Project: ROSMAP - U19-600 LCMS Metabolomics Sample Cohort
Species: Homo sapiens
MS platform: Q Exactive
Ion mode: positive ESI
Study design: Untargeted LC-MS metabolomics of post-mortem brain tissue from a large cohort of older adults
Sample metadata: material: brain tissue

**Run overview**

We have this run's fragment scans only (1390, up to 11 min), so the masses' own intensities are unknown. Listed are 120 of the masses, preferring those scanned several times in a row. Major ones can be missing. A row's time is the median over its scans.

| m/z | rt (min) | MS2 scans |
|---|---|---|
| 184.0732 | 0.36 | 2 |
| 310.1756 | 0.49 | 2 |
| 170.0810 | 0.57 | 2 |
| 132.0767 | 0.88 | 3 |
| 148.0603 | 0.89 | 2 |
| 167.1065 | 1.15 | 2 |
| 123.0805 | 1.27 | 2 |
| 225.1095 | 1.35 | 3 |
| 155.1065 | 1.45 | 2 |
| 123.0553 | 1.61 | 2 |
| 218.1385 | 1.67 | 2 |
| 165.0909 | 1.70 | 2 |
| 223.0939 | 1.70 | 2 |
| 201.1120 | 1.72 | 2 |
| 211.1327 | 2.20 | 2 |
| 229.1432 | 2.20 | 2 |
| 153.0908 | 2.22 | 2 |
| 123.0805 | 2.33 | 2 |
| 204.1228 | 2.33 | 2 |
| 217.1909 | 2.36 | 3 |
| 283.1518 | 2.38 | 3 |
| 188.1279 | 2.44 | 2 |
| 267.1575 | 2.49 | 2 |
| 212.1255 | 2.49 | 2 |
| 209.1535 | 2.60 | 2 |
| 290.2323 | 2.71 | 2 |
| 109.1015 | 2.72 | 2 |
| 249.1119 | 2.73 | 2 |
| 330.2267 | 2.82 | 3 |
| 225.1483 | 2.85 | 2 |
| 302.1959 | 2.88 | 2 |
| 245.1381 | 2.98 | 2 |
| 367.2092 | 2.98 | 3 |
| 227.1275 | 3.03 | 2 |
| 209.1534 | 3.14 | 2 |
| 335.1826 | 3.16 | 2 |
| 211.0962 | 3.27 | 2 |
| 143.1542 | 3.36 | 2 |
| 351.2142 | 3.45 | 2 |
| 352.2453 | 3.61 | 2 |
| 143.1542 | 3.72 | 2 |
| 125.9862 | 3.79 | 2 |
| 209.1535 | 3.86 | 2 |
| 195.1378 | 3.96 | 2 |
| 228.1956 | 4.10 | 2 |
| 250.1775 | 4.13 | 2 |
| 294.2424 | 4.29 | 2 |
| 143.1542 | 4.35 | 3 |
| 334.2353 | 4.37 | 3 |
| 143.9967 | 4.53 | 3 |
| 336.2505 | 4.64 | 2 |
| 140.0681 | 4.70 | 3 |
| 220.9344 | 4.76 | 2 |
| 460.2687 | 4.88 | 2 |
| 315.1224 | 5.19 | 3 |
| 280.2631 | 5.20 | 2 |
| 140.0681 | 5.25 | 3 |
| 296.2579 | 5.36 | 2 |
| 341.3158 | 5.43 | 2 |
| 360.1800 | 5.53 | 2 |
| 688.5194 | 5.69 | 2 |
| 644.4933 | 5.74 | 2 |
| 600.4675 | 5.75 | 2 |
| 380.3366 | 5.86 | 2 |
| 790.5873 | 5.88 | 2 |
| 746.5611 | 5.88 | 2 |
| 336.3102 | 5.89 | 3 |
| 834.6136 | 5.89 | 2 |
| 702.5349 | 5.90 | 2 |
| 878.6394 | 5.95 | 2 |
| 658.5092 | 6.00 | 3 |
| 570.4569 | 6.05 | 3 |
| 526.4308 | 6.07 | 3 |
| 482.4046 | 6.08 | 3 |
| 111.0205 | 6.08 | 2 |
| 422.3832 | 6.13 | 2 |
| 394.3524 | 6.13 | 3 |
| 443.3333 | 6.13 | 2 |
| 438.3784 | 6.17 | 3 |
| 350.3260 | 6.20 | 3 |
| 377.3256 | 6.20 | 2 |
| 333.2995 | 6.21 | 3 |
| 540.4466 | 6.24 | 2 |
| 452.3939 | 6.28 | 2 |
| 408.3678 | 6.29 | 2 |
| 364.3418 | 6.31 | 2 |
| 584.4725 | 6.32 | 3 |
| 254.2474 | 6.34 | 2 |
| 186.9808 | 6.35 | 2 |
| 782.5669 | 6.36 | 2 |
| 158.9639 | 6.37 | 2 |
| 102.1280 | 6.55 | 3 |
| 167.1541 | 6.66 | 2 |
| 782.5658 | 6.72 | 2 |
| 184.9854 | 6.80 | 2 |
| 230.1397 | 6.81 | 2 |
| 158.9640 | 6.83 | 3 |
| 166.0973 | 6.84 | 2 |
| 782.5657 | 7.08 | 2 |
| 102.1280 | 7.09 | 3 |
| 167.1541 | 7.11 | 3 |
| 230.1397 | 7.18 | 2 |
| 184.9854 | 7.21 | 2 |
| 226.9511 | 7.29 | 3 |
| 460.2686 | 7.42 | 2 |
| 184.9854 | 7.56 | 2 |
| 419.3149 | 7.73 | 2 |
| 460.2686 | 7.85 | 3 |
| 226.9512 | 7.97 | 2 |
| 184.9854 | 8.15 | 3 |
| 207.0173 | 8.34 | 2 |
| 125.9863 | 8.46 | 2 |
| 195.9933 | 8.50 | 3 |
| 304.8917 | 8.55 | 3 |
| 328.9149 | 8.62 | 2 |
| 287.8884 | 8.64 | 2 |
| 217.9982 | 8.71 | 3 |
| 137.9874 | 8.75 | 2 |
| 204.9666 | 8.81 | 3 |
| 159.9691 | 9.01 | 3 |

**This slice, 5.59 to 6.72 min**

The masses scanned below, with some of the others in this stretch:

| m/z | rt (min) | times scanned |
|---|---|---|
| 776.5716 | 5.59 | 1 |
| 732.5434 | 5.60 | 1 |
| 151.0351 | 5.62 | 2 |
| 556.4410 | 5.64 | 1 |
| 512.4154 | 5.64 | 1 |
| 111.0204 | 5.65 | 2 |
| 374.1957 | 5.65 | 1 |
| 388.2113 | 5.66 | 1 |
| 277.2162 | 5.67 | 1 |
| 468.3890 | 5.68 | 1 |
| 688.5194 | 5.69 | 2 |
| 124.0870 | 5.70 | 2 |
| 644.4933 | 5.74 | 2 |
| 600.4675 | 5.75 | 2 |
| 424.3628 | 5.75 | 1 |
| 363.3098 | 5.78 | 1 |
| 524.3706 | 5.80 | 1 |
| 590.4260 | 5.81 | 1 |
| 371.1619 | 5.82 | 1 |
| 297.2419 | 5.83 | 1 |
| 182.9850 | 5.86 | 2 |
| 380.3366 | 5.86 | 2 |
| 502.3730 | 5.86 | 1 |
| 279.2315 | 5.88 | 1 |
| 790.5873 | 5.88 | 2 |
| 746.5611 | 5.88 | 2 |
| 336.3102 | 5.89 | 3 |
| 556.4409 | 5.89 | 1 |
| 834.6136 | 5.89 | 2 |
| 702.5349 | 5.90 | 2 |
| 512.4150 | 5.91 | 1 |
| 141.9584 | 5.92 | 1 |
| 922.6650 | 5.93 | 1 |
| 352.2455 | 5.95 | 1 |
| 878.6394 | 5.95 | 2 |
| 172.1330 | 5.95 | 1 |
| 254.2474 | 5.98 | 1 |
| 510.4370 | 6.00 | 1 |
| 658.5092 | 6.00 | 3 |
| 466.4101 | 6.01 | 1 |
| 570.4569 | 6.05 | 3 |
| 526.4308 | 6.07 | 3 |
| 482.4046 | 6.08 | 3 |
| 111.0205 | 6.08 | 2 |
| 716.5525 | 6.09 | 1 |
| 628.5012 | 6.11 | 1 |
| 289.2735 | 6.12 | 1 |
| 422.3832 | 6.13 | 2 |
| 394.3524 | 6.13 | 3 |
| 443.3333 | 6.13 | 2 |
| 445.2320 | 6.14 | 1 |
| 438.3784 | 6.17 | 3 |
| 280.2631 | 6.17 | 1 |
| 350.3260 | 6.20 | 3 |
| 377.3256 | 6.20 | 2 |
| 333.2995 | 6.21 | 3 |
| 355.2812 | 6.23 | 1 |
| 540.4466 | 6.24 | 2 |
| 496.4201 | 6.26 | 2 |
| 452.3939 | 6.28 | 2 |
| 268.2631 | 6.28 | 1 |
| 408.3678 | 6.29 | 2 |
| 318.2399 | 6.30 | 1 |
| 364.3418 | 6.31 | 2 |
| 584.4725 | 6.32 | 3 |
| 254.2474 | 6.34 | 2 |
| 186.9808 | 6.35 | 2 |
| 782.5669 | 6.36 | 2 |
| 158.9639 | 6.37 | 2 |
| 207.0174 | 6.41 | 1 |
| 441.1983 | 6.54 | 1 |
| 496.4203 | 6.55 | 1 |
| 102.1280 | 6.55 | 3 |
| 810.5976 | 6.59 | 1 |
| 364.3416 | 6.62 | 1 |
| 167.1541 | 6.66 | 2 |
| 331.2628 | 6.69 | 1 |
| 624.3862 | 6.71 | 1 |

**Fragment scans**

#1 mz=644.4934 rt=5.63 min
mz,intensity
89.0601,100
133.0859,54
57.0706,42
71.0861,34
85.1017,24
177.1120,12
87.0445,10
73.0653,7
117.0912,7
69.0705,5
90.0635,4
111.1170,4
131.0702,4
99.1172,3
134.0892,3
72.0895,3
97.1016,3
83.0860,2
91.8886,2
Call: Tentatively CCCCCCCCCCCCOCCOCCOCCOCCOCCOCCOCCOCCOCCOCCO or a related isomer (C32H66O11, [M+NH4]+). Estimated probability 0.54. Likely class: Organooxygen compounds.
Peaks: 177.1120 = C8H17O4+; 133.0859 = C6H13O3+; 117.0912 = C6H13O2+; 89.0601 = C4H9O2+; 87.0445 = C4H7O2+; 85.1017 = C6H13+; 73.0653 = C4H9O+; 71.0861 = C5H11+; 69.0705 = C5H9+; 57.0706 = C4H9+

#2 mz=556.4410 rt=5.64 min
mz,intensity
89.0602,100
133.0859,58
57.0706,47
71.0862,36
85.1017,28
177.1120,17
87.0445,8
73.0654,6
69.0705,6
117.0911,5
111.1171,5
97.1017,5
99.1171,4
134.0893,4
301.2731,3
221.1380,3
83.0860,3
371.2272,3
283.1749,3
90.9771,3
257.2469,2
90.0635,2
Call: [M+NH4]+ of C28H58O9; probably Octaethylene glycol monododecyl ether, CCCCCCCCCCCCOCCOCCOCCOCCOCCOCCOCCOCCO or a near isomer. Estimated probability 0.74. Likely class: Organooxygen compounds.
Peaks: 177.1120 = C8H17O4+; 133.0859 = C6H13O3+; 117.0911 = C6H13O2+; 111.1171 = C8H15+; 97.1017 = C7H13+; 89.0602 = C4H9O2+; 87.0445 = C4H7O2+; 85.1017 = C6H13+; 73.0654 = C4H9O+; 71.0862 = C5H11+; 69.0705 = C5H9+; 57.0706 = C4H9+

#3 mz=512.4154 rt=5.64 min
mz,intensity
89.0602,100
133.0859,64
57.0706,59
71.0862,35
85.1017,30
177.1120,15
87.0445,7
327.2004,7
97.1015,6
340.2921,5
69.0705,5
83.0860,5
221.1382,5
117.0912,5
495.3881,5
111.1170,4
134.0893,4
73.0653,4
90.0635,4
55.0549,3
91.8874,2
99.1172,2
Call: Tentatively Dodecylheptaglycol, CCCCCCCCCCCCOCCOCCOCCOCCOCCOCCOCCO or a related isomer (C26H54O8, [M+NH4]+). Estimated probability 0.54.
Peaks: 221.1382 = C10H21O5+; 177.1120 = C8H17O4+; 133.0859 = C6H13O3+; 117.0912 = C6H13O2+; 111.1170 = C8H15+; 97.1015 = C7H13+; 89.0602 = C4H9O2+; 87.0445 = C4H7O2+; 85.1017 = C6H13+; 83.0860 = C6H11+; 73.0653 = C4H9O+; 71.0862 = C5H11+; 69.0705 = C5H9+; 57.0706 = C4H9+

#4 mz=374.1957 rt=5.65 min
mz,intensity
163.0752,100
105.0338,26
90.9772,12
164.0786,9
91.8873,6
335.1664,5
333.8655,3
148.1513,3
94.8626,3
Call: Ion C21H28NO5+, likely [M+NH4]+ of C21H24O5; structure open. Estimated probability 0.89.
Ranked candidates for C21H24O5 [M+NH4]+: CC(COC(C)C(C)OC(=O)c1ccccc1)OC(=O)c1ccccc1 (in silico) (0.16); something else (0.84)
Peaks: 163.0752 = C10H11O2+; 105.0338 = C7H5O+

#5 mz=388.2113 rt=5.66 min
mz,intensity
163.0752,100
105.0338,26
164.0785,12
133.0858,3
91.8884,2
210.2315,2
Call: Tentative composition C22H30NO5+. Estimated probability 0.90.
Peaks: 163.0752 = C10H11O2+; 105.0338 = C7H5O+

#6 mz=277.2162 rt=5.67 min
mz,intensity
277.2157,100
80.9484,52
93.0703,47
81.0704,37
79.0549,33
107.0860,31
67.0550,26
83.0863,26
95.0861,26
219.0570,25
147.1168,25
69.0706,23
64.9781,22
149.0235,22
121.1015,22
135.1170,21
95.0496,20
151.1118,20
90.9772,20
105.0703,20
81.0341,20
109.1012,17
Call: The ion is C18H29O2+. Estimated probability 1.00.
Peaks: 277.2157 = C18H29O2+ (precursor); 151.1118 = C10H15O+; 147.1168 = C11H15+; 135.1170 = C10H15+; 121.1015 = C9H13+; 109.1012 = C8H13+; 107.0860 = C8H11+; 105.0703 = C8H9+; 95.0861 = C7H11+; 95.0496 = C6H7O+; 93.0703 = C7H9+; 83.0863 = C6H11+; 81.0704 = C6H9+; 81.0341 = C5H5O+; 79.0549 = C6H7+; 69.0706 = C5H9+; 67.0550 = C5H7+

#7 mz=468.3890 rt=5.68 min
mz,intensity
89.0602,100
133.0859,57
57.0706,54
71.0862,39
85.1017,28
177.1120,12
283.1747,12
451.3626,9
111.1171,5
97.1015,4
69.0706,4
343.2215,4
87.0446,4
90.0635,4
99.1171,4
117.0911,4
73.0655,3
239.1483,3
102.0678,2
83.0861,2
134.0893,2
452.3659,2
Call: Tentatively Hexaethylene glycol monododecyl ether, CCCCCCCCCCCCOCCOCCOCCOCCOCCOCCO or a related isomer (C24H50O7, [M+NH4]+). Estimated probability 0.57.
Peaks: 451.3626 = C24H51O7+ (NH3 lost); 283.1747 = C12H27O7+; 111.1171 = C8H15+; 97.1015 = C7H13+; 87.0446 = C4H7O2+; 85.1017 = C6H13+; 71.0862 = C5H11+; 69.0706 = C5H9+; 57.0706 = C4H9+

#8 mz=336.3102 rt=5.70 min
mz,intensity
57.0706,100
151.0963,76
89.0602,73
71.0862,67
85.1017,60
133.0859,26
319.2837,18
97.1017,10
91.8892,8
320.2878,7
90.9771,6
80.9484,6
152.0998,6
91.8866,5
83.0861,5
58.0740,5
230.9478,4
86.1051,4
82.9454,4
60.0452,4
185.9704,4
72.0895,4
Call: [M+NH4]+ of C18H38O4; probably Triethylene Glycol Monododecyl Ether, CCCCCCCCCCCCOCCOCCOCCO or a near isomer. Estimated probability 0.77.
Peaks: 319.2837 = C18H39O4+ (NH3 lost); 151.0963 = C6H15O4+; 97.1017 = C7H13+; 85.1017 = C6H13+; 83.0861 = C6H11+; 71.0862 = C5H11+; 57.0706 = C4H9+

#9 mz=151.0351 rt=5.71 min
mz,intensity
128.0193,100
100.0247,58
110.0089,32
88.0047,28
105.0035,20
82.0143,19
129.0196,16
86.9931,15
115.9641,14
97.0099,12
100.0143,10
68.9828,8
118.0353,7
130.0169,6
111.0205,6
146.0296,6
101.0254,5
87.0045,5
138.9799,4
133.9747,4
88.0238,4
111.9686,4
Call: Reads as magnesium adduct ion (MgC5H7N2O2+). A better scan would help confirm this. Estimated probability 0.77.

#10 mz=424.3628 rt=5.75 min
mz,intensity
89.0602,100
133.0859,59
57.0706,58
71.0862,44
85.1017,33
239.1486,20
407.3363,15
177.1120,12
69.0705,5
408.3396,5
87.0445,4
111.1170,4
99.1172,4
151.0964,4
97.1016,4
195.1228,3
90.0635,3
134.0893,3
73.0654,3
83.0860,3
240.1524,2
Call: Tentatively Laureth-5, CCCCCCCCCCCCOCCOCCOCCOCCOCCO or a related isomer (C22H46O6, [M+NH4]+). Estimated probability 0.69.
Peaks: 407.3363 = C22H47O6+ (NH3 lost); 239.1486 = C10H23O6+; 111.1170 = C8H15+; 87.0445 = C4H7O2+; 85.1017 = C6H13+; 71.0862 = C5H11+; 69.0705 = C5H9+; 57.0706 = C4H9+

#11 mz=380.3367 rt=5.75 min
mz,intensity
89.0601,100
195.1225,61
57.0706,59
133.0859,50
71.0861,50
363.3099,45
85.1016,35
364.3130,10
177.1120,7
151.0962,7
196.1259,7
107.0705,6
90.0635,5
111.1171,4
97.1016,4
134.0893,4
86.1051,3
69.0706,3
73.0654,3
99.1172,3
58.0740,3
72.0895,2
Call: [M+NH4]+ of C20H42O5; probably 3,6,9,12-Tetraoxatetracosan-1-ol, CCCCCCCCCCCCOCCOCCOCCOCCO or a near isomer. Estimated probability 0.79.
Peaks: 363.3099 = C20H43O5+ (NH3 lost); 195.1225 = C8H19O5+; 151.0962 = C6H15O4+; 111.1171 = C8H15+; 107.0705 = C4H11O3+; 85.1016 = C6H13+; 71.0861 = C5H11+; 57.0706 = C4H9+

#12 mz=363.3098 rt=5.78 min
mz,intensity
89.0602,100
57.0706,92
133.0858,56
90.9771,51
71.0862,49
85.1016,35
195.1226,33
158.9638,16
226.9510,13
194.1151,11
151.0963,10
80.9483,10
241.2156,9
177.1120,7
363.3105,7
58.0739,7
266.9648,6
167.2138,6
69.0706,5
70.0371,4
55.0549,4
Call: Comes out with scan 11, and together they fit one molecule, C20H42O5, as [M+NH4]+ there and [M+H]+ here. Tentatively 3,6,9,12-Tetraoxatetracosan-1-ol, CCCCCCCCCCCCOCCOCCOCCOCCO or a related isomer (C20H42O5, [M+H]+). Estimated probability 0.59.
Peaks: 363.3105 = C20H43O5+ (precursor); 195.1226 = C8H19O5+; 151.0963 = C6H15O4+; 85.1016 = C6H13+; 71.0862 = C5H11+; 69.0706 = C5H9+; 57.0706 = C4H9+

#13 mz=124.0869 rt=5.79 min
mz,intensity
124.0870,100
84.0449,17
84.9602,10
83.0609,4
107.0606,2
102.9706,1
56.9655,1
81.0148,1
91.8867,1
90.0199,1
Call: Tentative composition C6H10N3+.

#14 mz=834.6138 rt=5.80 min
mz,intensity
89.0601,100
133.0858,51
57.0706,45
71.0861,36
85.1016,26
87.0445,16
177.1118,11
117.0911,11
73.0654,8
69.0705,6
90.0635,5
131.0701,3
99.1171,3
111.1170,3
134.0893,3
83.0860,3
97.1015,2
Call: Ion C41H88NO15+, likely [M+NH4]+ of C41H84O15; structure open. Estimated probability 0.83.
Ranked candidates for C41H84O15 [M+NH4]+: CCCCCCCCCCCCCOCCOCCOCCOCCOCCOCCOCCOCCOCCOCCOCCOCCOCCOCCO (0.28); CC(C)CCCCCCCCCCOCCOCCOCCOCCOCCOCCOCCOCCOCCOCCOCCOCCOCCOCCO (0.06); something else (0.66)
Peaks: 177.1118 = C8H17O4+; 133.0858 = C6H13O3+; 117.0911 = C6H13O2+; 89.0601 = C4H9O2+; 87.0445 = C4H7O2+; 85.1016 = C6H13+; 73.0654 = C4H9O+; 71.0861 = C5H11+; 69.0705 = C5H9+; 57.0706 = C4H9+

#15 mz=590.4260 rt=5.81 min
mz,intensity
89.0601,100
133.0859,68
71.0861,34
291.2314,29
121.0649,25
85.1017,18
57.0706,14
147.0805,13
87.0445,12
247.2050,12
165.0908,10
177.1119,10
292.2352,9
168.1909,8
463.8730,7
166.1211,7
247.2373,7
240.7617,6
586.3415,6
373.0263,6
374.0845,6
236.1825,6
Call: Tentatively CCCCCCCCCc1ccc(OCCOCCOCCOCCOCCOCCOCCOCCO)cc1 or a related isomer (C31H56O9, [M+NH4]+). Estimated probability 0.53.
Ranked candidates for C31H56O9 [M+NH4]+: CCCCCCCCCc1ccc(OCCOCCOCCOCCOCCOCCOCCOCCO)cc1 (0.42); CCCCCCC(C)(C)c1ccc(OCCOCCOCCOCCOCCOCCOCCOCCO)cc1 (0.07); CCC(C)CCC(CC)c1ccc(OCCOCCOCCOCCOCCOCCOCCOCCO)cc1 (0.03); something else (0.48)
Peaks: 291.2314 = C19H31O2+; 247.2050 = C17H27O+; 165.0908 = C10H13O2+; 147.0805 = C10H11O+; 121.0649 = C8H9O+; 87.0445 = C4H7O2+; 85.1017 = C6H13+; 71.0861 = C5H11+; 57.0706 = C4H9+

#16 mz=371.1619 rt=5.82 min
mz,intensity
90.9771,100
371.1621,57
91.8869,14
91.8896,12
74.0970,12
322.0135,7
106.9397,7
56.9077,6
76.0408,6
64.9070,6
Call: Reads as metal adduct ion. A better scan would help confirm this. Estimated probability 0.84.

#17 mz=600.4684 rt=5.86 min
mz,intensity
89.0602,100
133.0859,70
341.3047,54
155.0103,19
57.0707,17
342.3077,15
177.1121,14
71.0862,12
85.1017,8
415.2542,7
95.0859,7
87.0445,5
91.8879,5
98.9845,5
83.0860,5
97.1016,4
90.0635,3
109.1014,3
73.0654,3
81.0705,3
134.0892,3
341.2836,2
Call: [M+NH4]+ of C30H62O10; probably Polidocanol, CCCCCCCCCCCCOCCOCCOCCOCCOCCOCCOCCOCCOCCO or a near isomer. Estimated probability 0.75.
Peaks: 415.2542 = C18H39O10+; 177.1121 = C8H17O4+; 133.0859 = C6H13O3+; 95.0859 = C7H11+; 89.0602 = C4H9O2+; 87.0445 = C4H7O2+; 85.1017 = C6H13+; 83.0860 = C6H11+; 71.0862 = C5H11+; 57.0707 = C4H9+

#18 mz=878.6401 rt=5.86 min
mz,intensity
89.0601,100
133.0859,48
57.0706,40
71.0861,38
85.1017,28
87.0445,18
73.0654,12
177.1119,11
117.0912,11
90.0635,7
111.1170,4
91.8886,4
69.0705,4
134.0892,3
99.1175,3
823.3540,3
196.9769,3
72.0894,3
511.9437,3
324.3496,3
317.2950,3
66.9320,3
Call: Tentatively CCCCCCCCCCCCCOCCOCCOCCOCCOCCOCCOCCOCCOCCOCCOCCOCCOCCOCCOCCO or a related isomer (C43H88O16, [M+NH4]+). Estimated probability 0.51.
Ranked candidates for C43H88O16 [M+NH4]+: CCCCCCCCCCCCCOCCOCCOCCOCCOCCOCCOCCOCCOCCOCCOCCOCCOCCOCCOCCO (0.28); CC(C)CCCCCCCCCCOCCOCCOCCOCCOCCOCCOCCOCCOCCOCCOCCOCCOCCOCCOCCO (0.07); something else (0.65)
Peaks: 177.1119 = C8H17O4+; 133.0859 = C6H13O3+; 117.0912 = C6H13O2+; 111.1170 = C8H15+; 89.0601 = C4H9O2+; 87.0445 = C4H7O2+; 85.1017 = C6H13+; 73.0654 = C4H9O+; 71.0861 = C5H11+; 57.0706 = C4H9+

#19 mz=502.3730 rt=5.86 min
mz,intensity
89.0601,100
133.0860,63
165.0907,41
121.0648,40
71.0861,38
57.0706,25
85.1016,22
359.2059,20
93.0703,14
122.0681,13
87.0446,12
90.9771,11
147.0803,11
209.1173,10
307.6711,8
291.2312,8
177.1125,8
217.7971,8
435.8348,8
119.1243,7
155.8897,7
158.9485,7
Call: Ion C27H52NO7+, likely [M+NH4]+ of C27H48O7; structure open. Estimated probability 0.94.
Ranked candidates for C27H48O7 [M+NH4]+: CCCCCCC(C)(C)c1ccc(OCCOCCOCCOCCOCCOCCO)cc1 (0.21); CCCCCCCCCc1ccc(OCCOCCOCCOCCOCCOCCO)cc1 (0.14); something else (0.65)
Peaks: 359.2059 = C18H31O7+; 209.1173 = C12H17O3+; 165.0907 = C10H13O2+; 147.0803 = C10H11O+; 121.0648 = C8H9O+; 93.0703 = C7H9+; 87.0446 = C4H7O2+; 85.1016 = C6H13+; 71.0861 = C5H11+; 57.0706 = C4H9+

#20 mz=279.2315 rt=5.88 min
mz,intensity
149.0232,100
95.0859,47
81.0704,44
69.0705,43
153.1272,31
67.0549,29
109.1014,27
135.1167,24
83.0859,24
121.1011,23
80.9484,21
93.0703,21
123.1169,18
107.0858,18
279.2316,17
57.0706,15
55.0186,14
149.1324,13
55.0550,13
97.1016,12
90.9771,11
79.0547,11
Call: The ion is C18H31O2+. Estimated probability 1.00. Likely class: Fatty Acyls.
Peaks: 279.2316 = C18H31O2+ (precursor); 153.1272 = C10H17O+; 149.1324 = C11H17+; 135.1167 = C10H15+; 123.1169 = C9H15+; 121.1011 = C9H13+; 109.1014 = C8H13+; 107.0858 = C8H11+; 97.1016 = C7H13+; 95.0859 = C7H11+; 93.0703 = C7H9+; 83.0859 = C6H11+; 81.0704 = C6H9+; 79.0547 = C6H7+; 69.0705 = C5H9+; 67.0549 = C5H7+; 57.0706 = C4H9+; 55.0550 = C4H7+; 55.0186 = C3H3O+

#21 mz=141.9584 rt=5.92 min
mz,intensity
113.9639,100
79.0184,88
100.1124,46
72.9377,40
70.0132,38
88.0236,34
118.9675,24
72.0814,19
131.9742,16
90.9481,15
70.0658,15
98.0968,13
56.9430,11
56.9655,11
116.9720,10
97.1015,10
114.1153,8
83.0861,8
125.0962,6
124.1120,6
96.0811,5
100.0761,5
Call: Reads as inorganic or metal-containing ion. A better scan would help confirm this. Estimated probability 0.78.

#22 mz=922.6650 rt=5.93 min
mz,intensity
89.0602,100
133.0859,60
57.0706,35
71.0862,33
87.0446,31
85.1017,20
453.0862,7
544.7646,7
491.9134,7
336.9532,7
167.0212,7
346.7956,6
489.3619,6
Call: Tentatively CCCCCCCCCCCCCOCCOCCOCCOCCOCCOCCOCCOCCOCCOCCOCCOCCOCCOCCOCCOCCO or a related isomer (C45H92O17, [M+NH4]+). Estimated probability 0.51.
Ranked candidates for C45H92O17 [M+NH4]+: CCCCCCCCCCCCCOCCOCCOCCOCCOCCOCCOCCOCCOCCOCCOCCOCCOCCOCCOCCOCCO (0.33); CC(C)CCCCCCCCCCOCCOCCOCCOCCOCCOCCOCCOCCOCCOCCOCCOCCOCCOCCOCCOCCO (0.09); something else (0.58)
Peaks: 133.0859 = C6H13O3+; 89.0602 = C4H9O2+; 87.0446 = C4H7O2+; 85.1017 = C6H13+; 71.0862 = C5H11+; 57.0706 = C4H9+

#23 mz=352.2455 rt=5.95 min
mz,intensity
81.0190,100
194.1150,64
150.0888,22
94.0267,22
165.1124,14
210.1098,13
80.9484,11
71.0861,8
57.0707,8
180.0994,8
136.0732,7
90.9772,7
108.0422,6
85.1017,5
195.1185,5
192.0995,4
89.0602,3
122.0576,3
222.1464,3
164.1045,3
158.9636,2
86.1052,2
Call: Ion C18H35NNaO4+, likely [M+Na]+ of C18H35NO4; structure open. Estimated probability 0.76.
Ranked candidates for C18H35NO4 [M+Na]+: CCCCCCCCC1OOC(CCCCCCCC(N)=O)O1 (in silico) (0.19); something else (0.81)
Peaks: 210.1098 = C9H17NNaO3+; 194.1150 = C9H17NNaO2+; 192.0995 = C9H15NNaO2+; 180.0994 = C8H15NNaO2+; 165.1124 = C7H17O4+; 150.0888 = C7H13NNaO+; 136.0732 = C6H11NNaO+; 108.0422 = C4H7NNaO+; 94.0267 = C3H5NNaO+; 85.1017 = C6H13+; 71.0861 = C5H11+; 57.0707 = C4H9+

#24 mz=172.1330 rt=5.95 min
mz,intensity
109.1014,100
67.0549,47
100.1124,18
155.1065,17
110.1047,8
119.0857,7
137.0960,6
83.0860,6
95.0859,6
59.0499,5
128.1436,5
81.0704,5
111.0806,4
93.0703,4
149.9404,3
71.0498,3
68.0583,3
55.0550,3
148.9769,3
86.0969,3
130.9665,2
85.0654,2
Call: Ion C9H18NO2+, likely [M+NH4]+ of C9H14O2; structure open. Estimated probability 0.89.
Peaks: 155.1065 = C9H15O2+ (NH3 lost); 137.0960 = C9H13O+ (H2O + NH3 lost); 119.0857 = C9H11+ (2 H2O + NH3 lost); 111.0806 = C7H11O+ (C2H7NO lost); 109.1014 = C8H13+ (CH5NO2 lost); 95.0859 = C7H11+ (C2H7NO2 lost); 83.0860 = C6H11+ (C3H7NO2 lost); 81.0704 = C6H9+ (C3H9NO2 lost); 67.0549 = C5H7+; 59.0499 = C3H7O+

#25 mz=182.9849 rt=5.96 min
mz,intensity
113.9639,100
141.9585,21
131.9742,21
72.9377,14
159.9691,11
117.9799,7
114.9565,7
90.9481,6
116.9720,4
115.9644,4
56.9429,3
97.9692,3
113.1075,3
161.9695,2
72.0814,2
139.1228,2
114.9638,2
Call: Reads as inorganic or metal-containing ion. Estimated probability 0.80.

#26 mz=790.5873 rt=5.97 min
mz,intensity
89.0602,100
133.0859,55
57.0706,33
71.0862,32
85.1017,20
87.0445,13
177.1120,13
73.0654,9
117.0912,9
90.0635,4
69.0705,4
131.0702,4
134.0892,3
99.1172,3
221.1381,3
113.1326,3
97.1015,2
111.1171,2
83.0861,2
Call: Ion C39H84NO14+, likely [M+NH4]+ of C39H80O14; structure open. Estimated probability 0.90.
Ranked candidates for C39H80O14 [M+NH4]+: CCCCCCCCCCCCCOCCOCCOCCOCCOCCOCCOCCOCCOCCOCCOCCOCCOCCO (0.26); CC(C)CCCCCCCCCCOCCOCCOCCOCCOCCOCCOCCOCCOCCOCCOCCOCCOCCO (0.05); something else (0.69)
Peaks: 177.1120 = C8H17O4+; 133.0859 = C6H13O3+; 117.0912 = C6H13O2+; 89.0602 = C4H9O2+; 87.0445 = C4H7O2+; 85.1017 = C6H13+; 73.0654 = C4H9O+; 71.0862 = C5H11+; 69.0705 = C5H9+; 57.0706 = C4H9+

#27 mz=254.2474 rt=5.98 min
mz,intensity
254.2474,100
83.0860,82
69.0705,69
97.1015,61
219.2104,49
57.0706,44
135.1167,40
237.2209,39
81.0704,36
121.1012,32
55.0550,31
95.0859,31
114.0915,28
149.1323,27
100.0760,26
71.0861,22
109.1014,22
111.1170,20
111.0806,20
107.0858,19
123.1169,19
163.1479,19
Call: Ion C16H32NO+, likely [M+H]+ of C16H31NO; structure open. Estimated probability 0.75. Likely class: Fatty Acyls.
Peaks: 254.2474 = C16H32NO+ (precursor); 237.2209 = C16H29O+ (NH3 lost); 219.2104 = C16H27+ (H2O + NH3 lost); 135.1167 = C10H15+; 123.1169 = C9H15+; 121.1012 = C9H13+; 114.0915 = C6H12NO+; 111.1170 = C8H15+; 111.0806 = C7H11O+; 109.1014 = C8H13+; 107.0858 = C8H11+; 100.0760 = C5H10NO+; 97.1015 = C7H13+; 95.0859 = C7H11+; 83.0860 = C6H11+; 81.0704 = C6H9+; 71.0861 = C5H11+; 69.0705 = C5H9+; 57.0706 = C4H9+; 55.0550 = C4H7+

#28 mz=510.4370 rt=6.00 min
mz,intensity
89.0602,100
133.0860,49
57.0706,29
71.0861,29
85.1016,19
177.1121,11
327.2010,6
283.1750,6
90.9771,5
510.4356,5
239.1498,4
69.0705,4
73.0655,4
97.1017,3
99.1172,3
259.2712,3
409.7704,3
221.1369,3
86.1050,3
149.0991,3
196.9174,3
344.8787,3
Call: Tentatively CCCCCCCCCCCCCCCOCCOCCOCCOCCOCCOCCO or a related isomer (C27H56O7, [M+NH4]+). Estimated probability 0.64.
Peaks: 510.4356 = C27H60NO7+ (precursor); 283.1750 = C12H27O7+; 239.1498 = C10H23O6+; 85.1016 = C6H13+; 71.0861 = C5H11+; 69.0705 = C5H9+; 57.0706 = C4H9+

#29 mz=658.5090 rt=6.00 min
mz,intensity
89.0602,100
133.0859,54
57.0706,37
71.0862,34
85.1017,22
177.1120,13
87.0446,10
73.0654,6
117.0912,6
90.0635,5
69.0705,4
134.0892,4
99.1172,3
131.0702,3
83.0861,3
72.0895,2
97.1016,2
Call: Tentatively C13-Alcohol-10-ethoxylate, CCCCCCCCCCCCCOCCOCCOCCOCCOCCOCCOCCOCCOCCOCCO or a related isomer (C33H68O11, [M+NH4]+). Estimated probability 0.52.
Ranked candidates for C33H68O11 [M+NH4]+: C13-Alcohol-10-ethoxylate, CCCCCCCCCCCCCOCCOCCOCCOCCOCCOCCOCCOCCOCCOCCO (0.38); CC(C)CCCCCCCCCCOCCOCCOCCOCCOCCOCCOCCOCCOCCOCCO (0.04); something else (0.58)
Peaks: 177.1120 = C8H17O4+; 133.0859 = C6H13O3+; 117.0912 = C6H13O2+; 89.0602 = C4H9O2+; 87.0446 = C4H7O2+; 85.1017 = C6H13+; 73.0654 = C4H9O+; 71.0862 = C5H11+; 57.0706 = C4H9+

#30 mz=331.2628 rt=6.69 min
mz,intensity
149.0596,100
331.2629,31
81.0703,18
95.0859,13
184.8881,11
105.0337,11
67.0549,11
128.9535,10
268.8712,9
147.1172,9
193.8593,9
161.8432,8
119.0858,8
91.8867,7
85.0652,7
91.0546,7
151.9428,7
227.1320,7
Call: The ion is C22H35O2+. Estimated probability 0.95.
Peaks: 331.2629 = C22H35O2+ (precursor); 149.0596 = C9H9O2+; 147.1172 = C11H15+; 119.0858 = C9H11+; 105.0337 = C7H5O+; 95.0859 = C7H11+; 91.0546 = C7H7+; 85.0652 = C5H9O+; 81.0703 = C6H9+; 67.0549 = C5H7+

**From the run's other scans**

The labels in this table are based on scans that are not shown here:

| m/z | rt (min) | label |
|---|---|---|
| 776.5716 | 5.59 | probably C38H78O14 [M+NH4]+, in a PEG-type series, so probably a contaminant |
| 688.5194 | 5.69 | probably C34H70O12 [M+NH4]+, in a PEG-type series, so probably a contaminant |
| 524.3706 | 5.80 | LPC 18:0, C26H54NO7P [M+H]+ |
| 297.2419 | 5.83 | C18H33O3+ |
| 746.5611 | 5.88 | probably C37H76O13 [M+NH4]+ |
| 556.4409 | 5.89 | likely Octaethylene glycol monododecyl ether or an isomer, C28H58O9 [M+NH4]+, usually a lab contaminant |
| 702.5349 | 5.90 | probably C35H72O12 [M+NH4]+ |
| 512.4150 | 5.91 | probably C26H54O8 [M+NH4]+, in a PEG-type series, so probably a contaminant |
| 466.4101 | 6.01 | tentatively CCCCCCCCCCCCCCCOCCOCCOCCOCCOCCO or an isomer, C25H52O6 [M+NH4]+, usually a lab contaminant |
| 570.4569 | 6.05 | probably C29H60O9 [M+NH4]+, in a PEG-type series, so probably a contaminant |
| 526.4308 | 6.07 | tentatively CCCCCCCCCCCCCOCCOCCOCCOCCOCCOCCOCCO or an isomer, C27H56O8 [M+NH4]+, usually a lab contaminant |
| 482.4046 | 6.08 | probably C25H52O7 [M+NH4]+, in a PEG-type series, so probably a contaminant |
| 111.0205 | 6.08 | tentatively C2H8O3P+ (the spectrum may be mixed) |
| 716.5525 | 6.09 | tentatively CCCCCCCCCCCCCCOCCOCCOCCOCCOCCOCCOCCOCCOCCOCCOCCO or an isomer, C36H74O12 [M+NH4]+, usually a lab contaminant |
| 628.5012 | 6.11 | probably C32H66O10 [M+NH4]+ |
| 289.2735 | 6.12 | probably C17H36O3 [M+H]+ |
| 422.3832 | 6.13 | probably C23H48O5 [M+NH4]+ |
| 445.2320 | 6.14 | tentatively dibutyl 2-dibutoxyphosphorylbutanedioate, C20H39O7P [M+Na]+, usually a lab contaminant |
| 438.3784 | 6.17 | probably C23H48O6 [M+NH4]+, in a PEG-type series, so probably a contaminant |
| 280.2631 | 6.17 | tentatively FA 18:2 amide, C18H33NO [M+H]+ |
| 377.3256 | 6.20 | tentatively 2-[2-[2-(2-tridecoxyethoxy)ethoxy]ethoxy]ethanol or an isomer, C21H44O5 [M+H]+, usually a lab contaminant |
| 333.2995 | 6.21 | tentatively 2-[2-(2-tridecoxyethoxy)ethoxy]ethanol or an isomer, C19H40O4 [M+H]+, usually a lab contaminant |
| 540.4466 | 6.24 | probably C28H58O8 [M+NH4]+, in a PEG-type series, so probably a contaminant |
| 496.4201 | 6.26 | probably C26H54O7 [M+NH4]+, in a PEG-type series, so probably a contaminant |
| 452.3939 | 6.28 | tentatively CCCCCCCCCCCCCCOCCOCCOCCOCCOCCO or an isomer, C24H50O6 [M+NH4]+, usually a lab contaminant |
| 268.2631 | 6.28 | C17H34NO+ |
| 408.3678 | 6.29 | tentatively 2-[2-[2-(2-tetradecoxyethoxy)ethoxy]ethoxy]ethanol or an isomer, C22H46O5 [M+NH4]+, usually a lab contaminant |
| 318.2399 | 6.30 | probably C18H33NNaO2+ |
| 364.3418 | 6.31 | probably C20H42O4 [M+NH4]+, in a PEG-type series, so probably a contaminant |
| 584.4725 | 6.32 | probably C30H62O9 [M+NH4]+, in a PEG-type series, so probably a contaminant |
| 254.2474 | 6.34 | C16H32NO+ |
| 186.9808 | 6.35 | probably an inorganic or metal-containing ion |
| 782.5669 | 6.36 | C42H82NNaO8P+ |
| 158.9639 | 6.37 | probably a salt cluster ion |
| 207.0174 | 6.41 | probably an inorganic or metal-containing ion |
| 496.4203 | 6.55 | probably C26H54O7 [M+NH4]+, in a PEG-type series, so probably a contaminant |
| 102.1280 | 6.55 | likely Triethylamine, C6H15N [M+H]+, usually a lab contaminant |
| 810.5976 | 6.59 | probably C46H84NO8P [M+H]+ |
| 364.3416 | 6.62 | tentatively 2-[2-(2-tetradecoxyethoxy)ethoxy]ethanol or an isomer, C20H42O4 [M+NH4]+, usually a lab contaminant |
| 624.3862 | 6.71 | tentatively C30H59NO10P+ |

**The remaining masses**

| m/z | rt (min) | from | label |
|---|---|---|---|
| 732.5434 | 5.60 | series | probably an ethoxylated polymer, in a series with steps of C2H4O |
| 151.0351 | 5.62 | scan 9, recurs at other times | probably a magnesium adduct ion (perhaps background, or a peak's tail) |
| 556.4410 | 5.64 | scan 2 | likely Octaethylene glycol monododecyl ether or an isomer, C28H58O9 [M+NH4]+, usually a lab contaminant |
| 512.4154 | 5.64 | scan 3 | tentatively Dodecylheptaglycol or an isomer, C26H54O8 [M+NH4]+, usually a lab contaminant |
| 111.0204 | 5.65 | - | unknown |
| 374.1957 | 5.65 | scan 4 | probably C21H24O5 [M+NH4]+ |
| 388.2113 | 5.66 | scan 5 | tentatively C22H30NO5+ |
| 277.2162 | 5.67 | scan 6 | C18H29O2+ |
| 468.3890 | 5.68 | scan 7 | tentatively Hexaethylene glycol monododecyl ether or an isomer, C24H50O7 [M+NH4]+, usually a lab contaminant |
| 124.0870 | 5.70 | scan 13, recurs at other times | tentatively C6H10N3+ (perhaps background, or a peak's tail) |
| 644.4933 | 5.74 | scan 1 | tentatively CCCCCCCCCCCCOCCOCCOCCOCCOCCOCCOCCOCCOCCOCCO or an isomer, C32H66O11 [M+NH4]+, usually a lab contaminant |
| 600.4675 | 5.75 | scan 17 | likely Polidocanol or an isomer, C30H62O10 [M+NH4]+, usually a lab contaminant |
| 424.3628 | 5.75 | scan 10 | tentatively Laureth-5 or an isomer, C22H46O6 [M+NH4]+, usually a lab contaminant |
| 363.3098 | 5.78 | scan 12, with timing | probably [M+H]+ of the molecule that gives 380.3366 (likely 3,6,9,12-Tetraoxatetracosan-1-ol or an isomer), usually a lab contaminant |
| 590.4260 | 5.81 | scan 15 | tentatively CCCCCCCCCc1ccc(OCCOCCOCCOCCOCCOCCOCCOCCO)cc1 or an isomer, C31H56O9 [M+NH4]+, usually a lab contaminant |
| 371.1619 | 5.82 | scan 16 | probably a metal adduct ion |
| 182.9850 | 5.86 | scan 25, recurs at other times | probably an inorganic or metal-containing ion (perhaps background, or a peak's tail) |
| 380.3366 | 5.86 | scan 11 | likely 3,6,9,12-Tetraoxatetracosan-1-ol or an isomer, C20H42O5 [M+NH4]+, usually a lab contaminant |
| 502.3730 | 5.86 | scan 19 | probably C27H48O7 [M+NH4]+ |
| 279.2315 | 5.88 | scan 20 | C18H31O2+ |
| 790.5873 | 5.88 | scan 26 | probably C39H80O14 [M+NH4]+ |
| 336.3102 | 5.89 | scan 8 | likely Triethylene Glycol Monododecyl Ether or an isomer, C18H38O4 [M+NH4]+, usually a lab contaminant |
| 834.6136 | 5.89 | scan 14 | probably C41H84O15 [M+NH4]+ |
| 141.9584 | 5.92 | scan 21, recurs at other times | probably an inorganic or metal-containing ion (perhaps background, or a peak's tail) |
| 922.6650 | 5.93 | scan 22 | tentatively CCCCCCCCCCCCCOCCOCCOCCOCCOCCOCCOCCOCCOCCOCCOCCOCCOCCOCCOCCOCCO or an isomer, C45H92O17 [M+NH4]+, usually a lab contaminant |
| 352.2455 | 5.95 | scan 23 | probably C18H35NO4 [M+Na]+ |
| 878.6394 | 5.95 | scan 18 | tentatively CCCCCCCCCCCCCOCCOCCOCCOCCOCCOCCOCCOCCOCCOCCOCCOCCOCCOCCOCCO or an isomer, C43H88O16 [M+NH4]+, usually a lab contaminant |
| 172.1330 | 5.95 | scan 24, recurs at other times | probably C9H14O2 [M+NH4]+ (perhaps background, or a peak's tail) |
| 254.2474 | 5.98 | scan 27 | probably C16H31NO [M+H]+ |
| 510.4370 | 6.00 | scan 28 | tentatively CCCCCCCCCCCCCCCOCCOCCOCCOCCOCCOCCO or an isomer, C27H56O7 [M+NH4]+, usually a lab contaminant |
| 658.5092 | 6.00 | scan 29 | tentatively C13-Alcohol-10-ethoxylate or an isomer, C33H68O11 [M+NH4]+, usually a lab contaminant |
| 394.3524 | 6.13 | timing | probably [M+NH4]+ of the molecule that gives 377.3256 (C21H44O5), usually a lab contaminant |
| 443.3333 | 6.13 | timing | probably [M+Na]+ of the molecule that gives 438.3784 (C23H48O6), in a PEG-type series, so probably a contaminant |
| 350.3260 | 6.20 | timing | probably [M+NH4]+ of the molecule that gives 333.2995 (tentatively 2-[2-(2-tridecoxyethoxy)ethoxy]ethanol or an isomer), usually a lab contaminant |
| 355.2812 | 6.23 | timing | probably [M+Na]+ of the molecule that gives 333.2995 (tentatively 2-[2-(2-tridecoxyethoxy)ethoxy]ethanol or an isomer), usually a lab contaminant |
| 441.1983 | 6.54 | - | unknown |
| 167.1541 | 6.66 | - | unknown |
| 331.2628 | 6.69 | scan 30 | C22H35O2+ |

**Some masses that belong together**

- At 5.86 min, 2 masses probably come from one molecule, likely 3,6,9,12-Tetraoxatetracosan-1-ol or an isomer (C20H42O5), usually a lab contaminant: 380.3366 [M+NH4]+ and 363.3098 [M+H]+.
- At 6.17 min, 2 masses probably come from one molecule, C23H48O6, in a PEG-type series, so probably a contaminant: 438.3784 [M+NH4]+ and 443.3333 [M+Na]+.
- At 6.20 min, 2 masses probably come from one molecule, tentatively 2-[2-[2-(2-tridecoxyethoxy)ethoxy]ethoxy]ethanol or an isomer (C21H44O5), usually a lab contaminant: 377.3256 [M+H]+ and 394.3524 [M+NH4]+.
- At 6.21 min, 3 masses probably come from one molecule, tentatively 2-[2-(2-tridecoxyethoxy)ethoxy]ethanol or an isomer (C19H40O4), usually a lab contaminant: 333.2995 [M+H]+, 355.2812 [M+Na]+ and 350.3260 [M+NH4]+.